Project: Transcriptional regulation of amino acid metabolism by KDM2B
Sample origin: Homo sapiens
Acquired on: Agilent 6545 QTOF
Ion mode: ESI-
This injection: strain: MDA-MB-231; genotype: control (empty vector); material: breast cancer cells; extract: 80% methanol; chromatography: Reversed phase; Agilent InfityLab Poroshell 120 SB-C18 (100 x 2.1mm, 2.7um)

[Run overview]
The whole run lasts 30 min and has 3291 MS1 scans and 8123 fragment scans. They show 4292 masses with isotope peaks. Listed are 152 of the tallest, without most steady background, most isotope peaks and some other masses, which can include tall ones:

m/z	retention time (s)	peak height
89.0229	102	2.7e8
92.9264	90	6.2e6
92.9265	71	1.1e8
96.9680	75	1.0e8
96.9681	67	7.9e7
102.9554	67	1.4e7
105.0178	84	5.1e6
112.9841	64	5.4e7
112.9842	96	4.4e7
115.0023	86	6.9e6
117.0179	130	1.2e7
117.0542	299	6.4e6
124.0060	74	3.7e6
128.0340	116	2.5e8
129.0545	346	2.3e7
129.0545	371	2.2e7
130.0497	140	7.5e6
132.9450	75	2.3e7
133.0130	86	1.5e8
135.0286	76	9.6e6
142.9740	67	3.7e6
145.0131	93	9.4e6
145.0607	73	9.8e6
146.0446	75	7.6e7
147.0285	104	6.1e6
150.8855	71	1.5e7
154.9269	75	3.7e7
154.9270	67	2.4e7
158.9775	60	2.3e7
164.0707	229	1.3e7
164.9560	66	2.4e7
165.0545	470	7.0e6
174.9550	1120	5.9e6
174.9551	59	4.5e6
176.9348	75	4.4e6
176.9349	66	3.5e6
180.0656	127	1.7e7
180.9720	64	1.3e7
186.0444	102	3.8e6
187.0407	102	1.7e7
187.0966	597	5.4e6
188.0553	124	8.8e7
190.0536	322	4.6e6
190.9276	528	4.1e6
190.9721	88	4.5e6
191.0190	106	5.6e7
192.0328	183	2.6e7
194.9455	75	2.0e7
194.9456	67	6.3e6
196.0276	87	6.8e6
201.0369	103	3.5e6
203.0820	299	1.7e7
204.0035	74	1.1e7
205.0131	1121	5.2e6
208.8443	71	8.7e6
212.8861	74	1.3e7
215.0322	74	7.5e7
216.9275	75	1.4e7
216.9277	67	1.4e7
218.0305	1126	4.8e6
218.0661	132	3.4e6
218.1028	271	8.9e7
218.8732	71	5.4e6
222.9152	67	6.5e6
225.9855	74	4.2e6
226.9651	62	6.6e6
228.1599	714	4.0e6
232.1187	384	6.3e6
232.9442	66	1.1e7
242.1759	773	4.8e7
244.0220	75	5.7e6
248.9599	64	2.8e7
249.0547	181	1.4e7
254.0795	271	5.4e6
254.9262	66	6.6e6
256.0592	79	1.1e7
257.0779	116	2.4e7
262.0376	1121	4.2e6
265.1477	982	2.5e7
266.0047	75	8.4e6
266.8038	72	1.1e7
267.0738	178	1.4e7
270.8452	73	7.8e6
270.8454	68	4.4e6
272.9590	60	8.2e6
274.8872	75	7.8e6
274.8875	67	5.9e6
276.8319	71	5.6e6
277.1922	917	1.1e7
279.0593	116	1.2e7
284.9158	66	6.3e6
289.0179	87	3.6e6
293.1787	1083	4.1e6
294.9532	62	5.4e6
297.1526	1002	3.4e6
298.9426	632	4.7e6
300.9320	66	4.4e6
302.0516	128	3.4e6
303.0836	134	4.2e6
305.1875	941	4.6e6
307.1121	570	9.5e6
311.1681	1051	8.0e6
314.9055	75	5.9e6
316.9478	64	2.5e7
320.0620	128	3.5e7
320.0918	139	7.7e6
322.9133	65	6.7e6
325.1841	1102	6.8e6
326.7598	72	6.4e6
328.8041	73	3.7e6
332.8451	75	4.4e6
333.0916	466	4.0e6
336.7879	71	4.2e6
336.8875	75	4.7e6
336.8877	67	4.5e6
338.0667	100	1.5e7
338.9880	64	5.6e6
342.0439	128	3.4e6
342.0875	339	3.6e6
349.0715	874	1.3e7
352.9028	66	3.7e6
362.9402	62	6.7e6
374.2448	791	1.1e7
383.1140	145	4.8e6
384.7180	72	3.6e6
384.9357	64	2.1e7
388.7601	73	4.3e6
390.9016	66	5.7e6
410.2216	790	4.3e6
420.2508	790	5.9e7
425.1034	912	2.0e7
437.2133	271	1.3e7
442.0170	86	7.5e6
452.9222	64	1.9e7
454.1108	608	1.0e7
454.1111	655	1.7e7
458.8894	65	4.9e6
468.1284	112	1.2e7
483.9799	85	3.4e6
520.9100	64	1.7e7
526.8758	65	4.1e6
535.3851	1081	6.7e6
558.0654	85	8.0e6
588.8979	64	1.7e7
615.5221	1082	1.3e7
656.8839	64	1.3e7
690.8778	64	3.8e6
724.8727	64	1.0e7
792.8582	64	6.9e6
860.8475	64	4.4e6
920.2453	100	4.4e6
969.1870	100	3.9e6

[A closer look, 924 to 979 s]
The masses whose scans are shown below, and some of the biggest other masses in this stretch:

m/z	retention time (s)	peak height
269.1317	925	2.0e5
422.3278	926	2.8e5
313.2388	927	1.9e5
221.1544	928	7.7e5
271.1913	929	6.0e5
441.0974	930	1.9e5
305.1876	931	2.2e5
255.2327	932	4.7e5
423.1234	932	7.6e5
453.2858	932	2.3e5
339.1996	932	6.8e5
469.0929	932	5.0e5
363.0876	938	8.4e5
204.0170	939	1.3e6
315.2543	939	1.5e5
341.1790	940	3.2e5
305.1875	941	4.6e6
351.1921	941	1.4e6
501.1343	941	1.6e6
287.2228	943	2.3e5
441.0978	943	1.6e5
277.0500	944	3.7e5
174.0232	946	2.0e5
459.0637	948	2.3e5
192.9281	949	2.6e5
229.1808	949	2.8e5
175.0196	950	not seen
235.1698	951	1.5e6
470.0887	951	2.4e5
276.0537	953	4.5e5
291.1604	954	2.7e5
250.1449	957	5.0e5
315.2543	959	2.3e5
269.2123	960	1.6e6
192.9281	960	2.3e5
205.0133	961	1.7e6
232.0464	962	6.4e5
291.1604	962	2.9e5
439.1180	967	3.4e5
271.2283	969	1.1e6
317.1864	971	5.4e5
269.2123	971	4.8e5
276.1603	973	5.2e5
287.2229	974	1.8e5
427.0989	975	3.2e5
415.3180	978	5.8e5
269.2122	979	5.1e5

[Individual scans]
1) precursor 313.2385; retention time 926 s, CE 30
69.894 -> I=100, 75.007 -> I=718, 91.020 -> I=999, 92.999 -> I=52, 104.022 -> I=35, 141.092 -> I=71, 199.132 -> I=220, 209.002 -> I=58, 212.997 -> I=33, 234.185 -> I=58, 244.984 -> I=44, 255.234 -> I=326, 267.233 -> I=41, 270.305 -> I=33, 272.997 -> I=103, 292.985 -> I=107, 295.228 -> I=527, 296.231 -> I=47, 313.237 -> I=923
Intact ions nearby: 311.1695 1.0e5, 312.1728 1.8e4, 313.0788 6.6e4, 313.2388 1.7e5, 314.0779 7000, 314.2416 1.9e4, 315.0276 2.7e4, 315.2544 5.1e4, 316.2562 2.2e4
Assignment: C18H33O4-; most likely C18H34O4 as [M-H]-. No structure assigned.

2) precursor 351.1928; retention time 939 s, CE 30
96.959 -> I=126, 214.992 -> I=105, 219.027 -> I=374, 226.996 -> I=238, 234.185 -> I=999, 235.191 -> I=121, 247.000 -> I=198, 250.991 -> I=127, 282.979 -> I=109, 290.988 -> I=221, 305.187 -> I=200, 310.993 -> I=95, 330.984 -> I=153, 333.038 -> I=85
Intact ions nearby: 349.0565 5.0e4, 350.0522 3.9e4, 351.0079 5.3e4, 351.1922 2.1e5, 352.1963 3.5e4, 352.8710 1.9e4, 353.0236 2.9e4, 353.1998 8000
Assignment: Tentative formulas, best first: C18H27N2O5- 0.24.

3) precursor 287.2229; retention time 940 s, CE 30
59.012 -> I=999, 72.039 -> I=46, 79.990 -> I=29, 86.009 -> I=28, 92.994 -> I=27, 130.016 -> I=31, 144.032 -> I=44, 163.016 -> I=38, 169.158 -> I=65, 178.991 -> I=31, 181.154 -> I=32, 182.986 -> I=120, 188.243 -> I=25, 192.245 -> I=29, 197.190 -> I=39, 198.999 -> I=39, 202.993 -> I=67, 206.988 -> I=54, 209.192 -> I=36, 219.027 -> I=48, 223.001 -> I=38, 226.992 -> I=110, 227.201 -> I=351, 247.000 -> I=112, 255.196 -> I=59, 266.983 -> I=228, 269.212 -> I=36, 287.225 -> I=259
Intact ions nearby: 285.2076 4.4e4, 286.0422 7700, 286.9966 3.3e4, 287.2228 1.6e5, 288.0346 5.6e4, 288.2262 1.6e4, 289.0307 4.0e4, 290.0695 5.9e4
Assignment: The ion is C16H31O4-. Much of the strong signal is not assigned to this ion.

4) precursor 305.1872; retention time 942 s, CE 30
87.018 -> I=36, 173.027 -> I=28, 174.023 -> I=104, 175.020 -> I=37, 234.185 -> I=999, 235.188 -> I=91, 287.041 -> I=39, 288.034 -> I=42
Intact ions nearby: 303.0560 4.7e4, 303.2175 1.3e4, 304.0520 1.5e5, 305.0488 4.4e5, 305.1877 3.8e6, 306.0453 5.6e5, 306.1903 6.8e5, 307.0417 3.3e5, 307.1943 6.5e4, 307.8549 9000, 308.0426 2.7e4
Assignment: Tentative formulas, best first: C17H25N2O3- 0.43.

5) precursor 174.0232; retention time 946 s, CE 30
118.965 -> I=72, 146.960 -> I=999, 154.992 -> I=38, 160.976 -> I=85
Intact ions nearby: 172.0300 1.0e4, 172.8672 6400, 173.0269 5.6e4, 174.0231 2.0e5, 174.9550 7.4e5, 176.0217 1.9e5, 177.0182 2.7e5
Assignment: Reads as inorganic or metal-containing ion.

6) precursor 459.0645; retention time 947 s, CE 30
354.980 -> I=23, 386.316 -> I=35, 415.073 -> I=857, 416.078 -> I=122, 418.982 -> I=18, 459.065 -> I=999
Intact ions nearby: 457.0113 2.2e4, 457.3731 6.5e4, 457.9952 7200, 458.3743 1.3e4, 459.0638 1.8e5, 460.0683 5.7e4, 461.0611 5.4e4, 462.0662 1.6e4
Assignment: Neutral losses: CO2 to 415.073. Tentative formulas, best first: C24H15N2O6S- 0.31; C16H19N4O8S2- 0.08.

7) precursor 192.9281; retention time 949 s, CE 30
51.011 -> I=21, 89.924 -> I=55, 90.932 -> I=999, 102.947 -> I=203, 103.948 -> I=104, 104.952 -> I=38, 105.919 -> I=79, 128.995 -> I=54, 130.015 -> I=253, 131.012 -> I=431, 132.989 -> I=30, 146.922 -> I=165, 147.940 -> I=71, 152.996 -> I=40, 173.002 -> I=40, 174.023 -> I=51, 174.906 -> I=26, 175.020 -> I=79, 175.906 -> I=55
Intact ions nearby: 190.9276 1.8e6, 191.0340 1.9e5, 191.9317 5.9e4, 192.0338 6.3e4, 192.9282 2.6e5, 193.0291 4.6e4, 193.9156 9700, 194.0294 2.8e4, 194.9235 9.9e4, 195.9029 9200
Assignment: Reads as inorganic or metal-containing ion.

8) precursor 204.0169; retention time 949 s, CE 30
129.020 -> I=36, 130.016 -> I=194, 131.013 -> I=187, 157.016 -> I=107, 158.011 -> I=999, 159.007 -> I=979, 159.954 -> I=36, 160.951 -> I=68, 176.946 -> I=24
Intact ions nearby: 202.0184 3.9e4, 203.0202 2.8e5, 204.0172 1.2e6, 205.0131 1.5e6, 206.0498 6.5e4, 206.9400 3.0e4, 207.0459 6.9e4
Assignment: Neutral losses: CH2O2 to 158.011, C2H2O3 to 130.016.

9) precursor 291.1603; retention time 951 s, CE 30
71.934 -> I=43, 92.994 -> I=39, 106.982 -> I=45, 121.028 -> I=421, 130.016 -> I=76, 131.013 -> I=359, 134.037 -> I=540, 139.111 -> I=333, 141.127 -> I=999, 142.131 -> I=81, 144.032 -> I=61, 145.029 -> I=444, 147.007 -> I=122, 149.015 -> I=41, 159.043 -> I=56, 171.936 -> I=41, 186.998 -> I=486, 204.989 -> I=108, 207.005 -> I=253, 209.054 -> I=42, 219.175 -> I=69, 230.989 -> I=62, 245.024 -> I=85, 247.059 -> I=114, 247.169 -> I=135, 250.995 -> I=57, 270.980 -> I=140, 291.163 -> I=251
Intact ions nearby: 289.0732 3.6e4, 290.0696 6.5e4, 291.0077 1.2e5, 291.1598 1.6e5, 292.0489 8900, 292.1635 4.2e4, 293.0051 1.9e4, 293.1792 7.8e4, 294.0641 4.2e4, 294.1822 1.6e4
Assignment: Tentatively monoisononyl phthalate, CC(C)CCCCCCOC(=O)c1ccccc1C(=O)O or a related isomer (C17H24O4, [M-H]-).
Ranked candidates for C17H24O4 [M-H]-:
- monoisononyl phthalate, CC(C)CCCCCCOC(=O)c1ccccc1C(=O)O 23%
- 2-nonoxycarbonylbenzoic acid, CCCCCCCCCOC(=O)c1ccccc1C(=O)O 17%
- other 60%
Fragment ions:
- 121.028: C7H5O2-
- 134.037: C8H6O2-•
- 139.111: C9H15O-
- 141.127: C9H17O-
- 145.029: C9H5O2-
- 159.043: C10H7O2-

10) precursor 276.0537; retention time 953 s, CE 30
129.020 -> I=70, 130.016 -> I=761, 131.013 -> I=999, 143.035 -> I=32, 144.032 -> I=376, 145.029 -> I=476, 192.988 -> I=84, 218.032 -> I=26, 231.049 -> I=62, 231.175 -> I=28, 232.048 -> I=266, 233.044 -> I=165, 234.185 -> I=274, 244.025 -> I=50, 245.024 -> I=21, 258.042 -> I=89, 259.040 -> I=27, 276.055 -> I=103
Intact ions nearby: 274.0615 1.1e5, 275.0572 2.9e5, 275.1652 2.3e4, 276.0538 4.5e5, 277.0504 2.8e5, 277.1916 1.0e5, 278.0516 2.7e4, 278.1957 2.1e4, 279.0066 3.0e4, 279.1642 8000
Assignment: Tentative formulas, best first: C13H11ClN3O2- 0.36; C12H11N3O3P- 0.12.

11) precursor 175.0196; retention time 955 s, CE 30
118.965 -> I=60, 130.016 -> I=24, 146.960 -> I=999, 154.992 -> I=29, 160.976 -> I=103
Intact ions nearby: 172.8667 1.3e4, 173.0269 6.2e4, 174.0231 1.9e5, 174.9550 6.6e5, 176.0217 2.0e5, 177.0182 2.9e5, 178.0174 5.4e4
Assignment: Reads as inorganic or metal-containing ion.

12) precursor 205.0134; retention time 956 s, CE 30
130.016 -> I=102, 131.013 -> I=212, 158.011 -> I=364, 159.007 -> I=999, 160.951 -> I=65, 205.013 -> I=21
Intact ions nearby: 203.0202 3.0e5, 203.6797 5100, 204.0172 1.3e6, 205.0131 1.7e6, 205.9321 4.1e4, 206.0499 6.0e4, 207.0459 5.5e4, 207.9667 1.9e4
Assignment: Ion formula probably C10H5O5-. Another ion of the same compound would help confirm this.

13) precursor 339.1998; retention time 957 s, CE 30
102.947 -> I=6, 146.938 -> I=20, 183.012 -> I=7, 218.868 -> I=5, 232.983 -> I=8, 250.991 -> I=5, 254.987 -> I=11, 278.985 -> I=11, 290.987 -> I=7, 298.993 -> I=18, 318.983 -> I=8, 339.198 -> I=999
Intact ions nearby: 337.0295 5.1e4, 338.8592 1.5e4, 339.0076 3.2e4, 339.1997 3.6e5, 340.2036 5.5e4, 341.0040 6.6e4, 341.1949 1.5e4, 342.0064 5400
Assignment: Ion formula probably C19H31O3S-. This spectrum alone may not be enough to confirm it.

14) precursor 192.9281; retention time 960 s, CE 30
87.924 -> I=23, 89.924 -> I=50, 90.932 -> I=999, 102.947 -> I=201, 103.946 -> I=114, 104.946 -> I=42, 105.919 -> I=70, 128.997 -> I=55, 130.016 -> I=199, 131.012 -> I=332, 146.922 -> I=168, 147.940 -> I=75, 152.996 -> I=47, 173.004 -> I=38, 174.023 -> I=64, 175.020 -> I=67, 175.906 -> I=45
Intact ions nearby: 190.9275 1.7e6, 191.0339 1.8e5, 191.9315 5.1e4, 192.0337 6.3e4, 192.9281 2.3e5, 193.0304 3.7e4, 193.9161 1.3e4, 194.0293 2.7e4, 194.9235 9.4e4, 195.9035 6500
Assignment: Reads as inorganic or metal-containing ion.

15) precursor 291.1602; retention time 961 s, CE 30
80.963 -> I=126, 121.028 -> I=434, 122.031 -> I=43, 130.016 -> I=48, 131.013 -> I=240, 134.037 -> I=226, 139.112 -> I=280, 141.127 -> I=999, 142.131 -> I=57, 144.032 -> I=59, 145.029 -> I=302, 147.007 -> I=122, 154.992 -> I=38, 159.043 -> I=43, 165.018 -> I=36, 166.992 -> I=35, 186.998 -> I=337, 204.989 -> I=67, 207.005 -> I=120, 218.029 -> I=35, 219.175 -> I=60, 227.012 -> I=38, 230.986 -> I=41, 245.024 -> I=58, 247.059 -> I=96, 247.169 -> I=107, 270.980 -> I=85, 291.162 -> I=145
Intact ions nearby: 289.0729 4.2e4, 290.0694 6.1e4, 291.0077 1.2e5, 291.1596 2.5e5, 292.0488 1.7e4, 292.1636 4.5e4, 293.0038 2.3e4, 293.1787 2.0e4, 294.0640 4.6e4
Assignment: Tentatively monoisononyl phthalate, CC(C)CCCCCCOC(=O)c1ccccc1C(=O)O or a related isomer (C17H24O4, [M-H]-). Class: Benzene and substituted derivatives.
Ranked candidates for C17H24O4 [M-H]-:
- monoisononyl phthalate, CC(C)CCCCCCOC(=O)c1ccccc1C(=O)O 23%
- 2-nonoxycarbonylbenzoic acid, CCCCCCCCCOC(=O)c1ccccc1C(=O)O 17%
- other 60%
Fragment ions:
- 121.028: C7H5O2-
- 134.037: C8H6O2-•
- 139.112: C9H15O-
- 141.127: C9H17O-
- 145.029: C9H5O2-
- 159.043: C10H7O2-

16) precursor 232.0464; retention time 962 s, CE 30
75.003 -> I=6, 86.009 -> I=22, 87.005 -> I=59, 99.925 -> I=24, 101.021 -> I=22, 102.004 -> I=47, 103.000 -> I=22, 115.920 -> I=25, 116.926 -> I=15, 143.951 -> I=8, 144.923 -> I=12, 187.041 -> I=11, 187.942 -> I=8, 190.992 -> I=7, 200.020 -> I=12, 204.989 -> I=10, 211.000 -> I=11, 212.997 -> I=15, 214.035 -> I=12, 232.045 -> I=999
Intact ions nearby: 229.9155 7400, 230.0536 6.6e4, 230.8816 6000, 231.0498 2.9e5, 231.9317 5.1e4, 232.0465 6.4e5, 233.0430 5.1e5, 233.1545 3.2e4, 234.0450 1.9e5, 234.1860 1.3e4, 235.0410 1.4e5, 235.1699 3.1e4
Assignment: Ion formula probably C8H10NO7-. This spectrum alone may not be enough to confirm it.

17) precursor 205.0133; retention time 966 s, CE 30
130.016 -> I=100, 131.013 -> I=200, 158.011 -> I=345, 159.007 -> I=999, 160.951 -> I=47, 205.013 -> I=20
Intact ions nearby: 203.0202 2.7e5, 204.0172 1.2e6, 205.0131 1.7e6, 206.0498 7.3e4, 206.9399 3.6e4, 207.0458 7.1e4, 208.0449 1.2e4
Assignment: Ion formula probably C10H5O5-. Another ion of the same compound would help confirm this.

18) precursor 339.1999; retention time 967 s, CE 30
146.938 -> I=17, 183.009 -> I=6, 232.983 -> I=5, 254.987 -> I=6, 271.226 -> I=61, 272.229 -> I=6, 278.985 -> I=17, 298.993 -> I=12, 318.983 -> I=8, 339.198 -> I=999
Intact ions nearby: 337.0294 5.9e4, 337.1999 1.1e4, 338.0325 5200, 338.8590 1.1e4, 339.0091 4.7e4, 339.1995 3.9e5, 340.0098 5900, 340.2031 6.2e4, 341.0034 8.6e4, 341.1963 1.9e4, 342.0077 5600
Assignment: Ion formula probably C19H31O3S-. This spectrum alone may not be enough to confirm it.

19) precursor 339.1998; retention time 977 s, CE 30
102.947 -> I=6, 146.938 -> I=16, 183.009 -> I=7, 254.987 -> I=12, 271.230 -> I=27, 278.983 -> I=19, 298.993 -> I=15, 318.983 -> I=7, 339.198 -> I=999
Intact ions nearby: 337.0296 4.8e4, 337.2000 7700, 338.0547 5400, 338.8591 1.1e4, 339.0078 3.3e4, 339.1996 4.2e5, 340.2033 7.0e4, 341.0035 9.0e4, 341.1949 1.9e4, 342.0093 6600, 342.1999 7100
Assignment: Ion formula probably C19H31O3S-. This spectrum alone may not be enough to confirm it.

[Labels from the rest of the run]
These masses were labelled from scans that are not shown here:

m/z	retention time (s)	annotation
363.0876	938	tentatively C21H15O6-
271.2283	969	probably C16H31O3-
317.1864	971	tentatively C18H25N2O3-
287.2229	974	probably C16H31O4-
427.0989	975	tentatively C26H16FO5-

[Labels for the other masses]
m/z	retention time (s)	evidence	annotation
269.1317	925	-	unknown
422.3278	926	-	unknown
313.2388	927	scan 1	probably C18H34O4 [M-H]-
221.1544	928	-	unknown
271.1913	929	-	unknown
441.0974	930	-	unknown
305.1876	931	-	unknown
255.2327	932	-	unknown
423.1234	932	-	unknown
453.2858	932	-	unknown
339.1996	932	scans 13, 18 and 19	tentatively C19H31O3S-
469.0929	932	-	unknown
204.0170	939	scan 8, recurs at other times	unknown (perhaps background, or a peak's tail)
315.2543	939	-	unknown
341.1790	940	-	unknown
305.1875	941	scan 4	unknown
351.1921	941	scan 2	unknown
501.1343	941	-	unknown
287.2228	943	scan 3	probably C16H31O4- (the spectrum may be mixed)
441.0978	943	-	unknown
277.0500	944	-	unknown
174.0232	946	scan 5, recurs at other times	probably an inorganic or metal-containing ion (perhaps background, or a peak's tail)
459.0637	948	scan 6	unknown
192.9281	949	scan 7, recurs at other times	probably an inorganic or metal-containing ion (perhaps background, or a peak's tail)
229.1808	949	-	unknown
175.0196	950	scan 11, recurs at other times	probably an inorganic or metal-containing ion (not in the survey scan, so doubtful) (perhaps background, or a peak's tail)
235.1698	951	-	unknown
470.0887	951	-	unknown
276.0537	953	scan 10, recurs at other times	unknown (perhaps background, or a peak's tail)
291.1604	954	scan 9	tentatively monoisononyl phthalate or an isomer, C17H24O4 [M-H]-, usually a lab contaminant
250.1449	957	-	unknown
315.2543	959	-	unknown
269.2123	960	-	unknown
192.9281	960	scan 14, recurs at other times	probably an inorganic or metal-containing ion (perhaps background, or a peak's tail)
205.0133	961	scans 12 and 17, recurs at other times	tentatively C10H5O5- (perhaps background, or a peak's tail)
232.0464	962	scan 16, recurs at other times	tentatively C8H10NO7- (perhaps background, or a peak's tail)
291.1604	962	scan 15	tentatively monoisononyl phthalate or an isomer, C17H24O4 [M-H]-, usually a lab contaminant
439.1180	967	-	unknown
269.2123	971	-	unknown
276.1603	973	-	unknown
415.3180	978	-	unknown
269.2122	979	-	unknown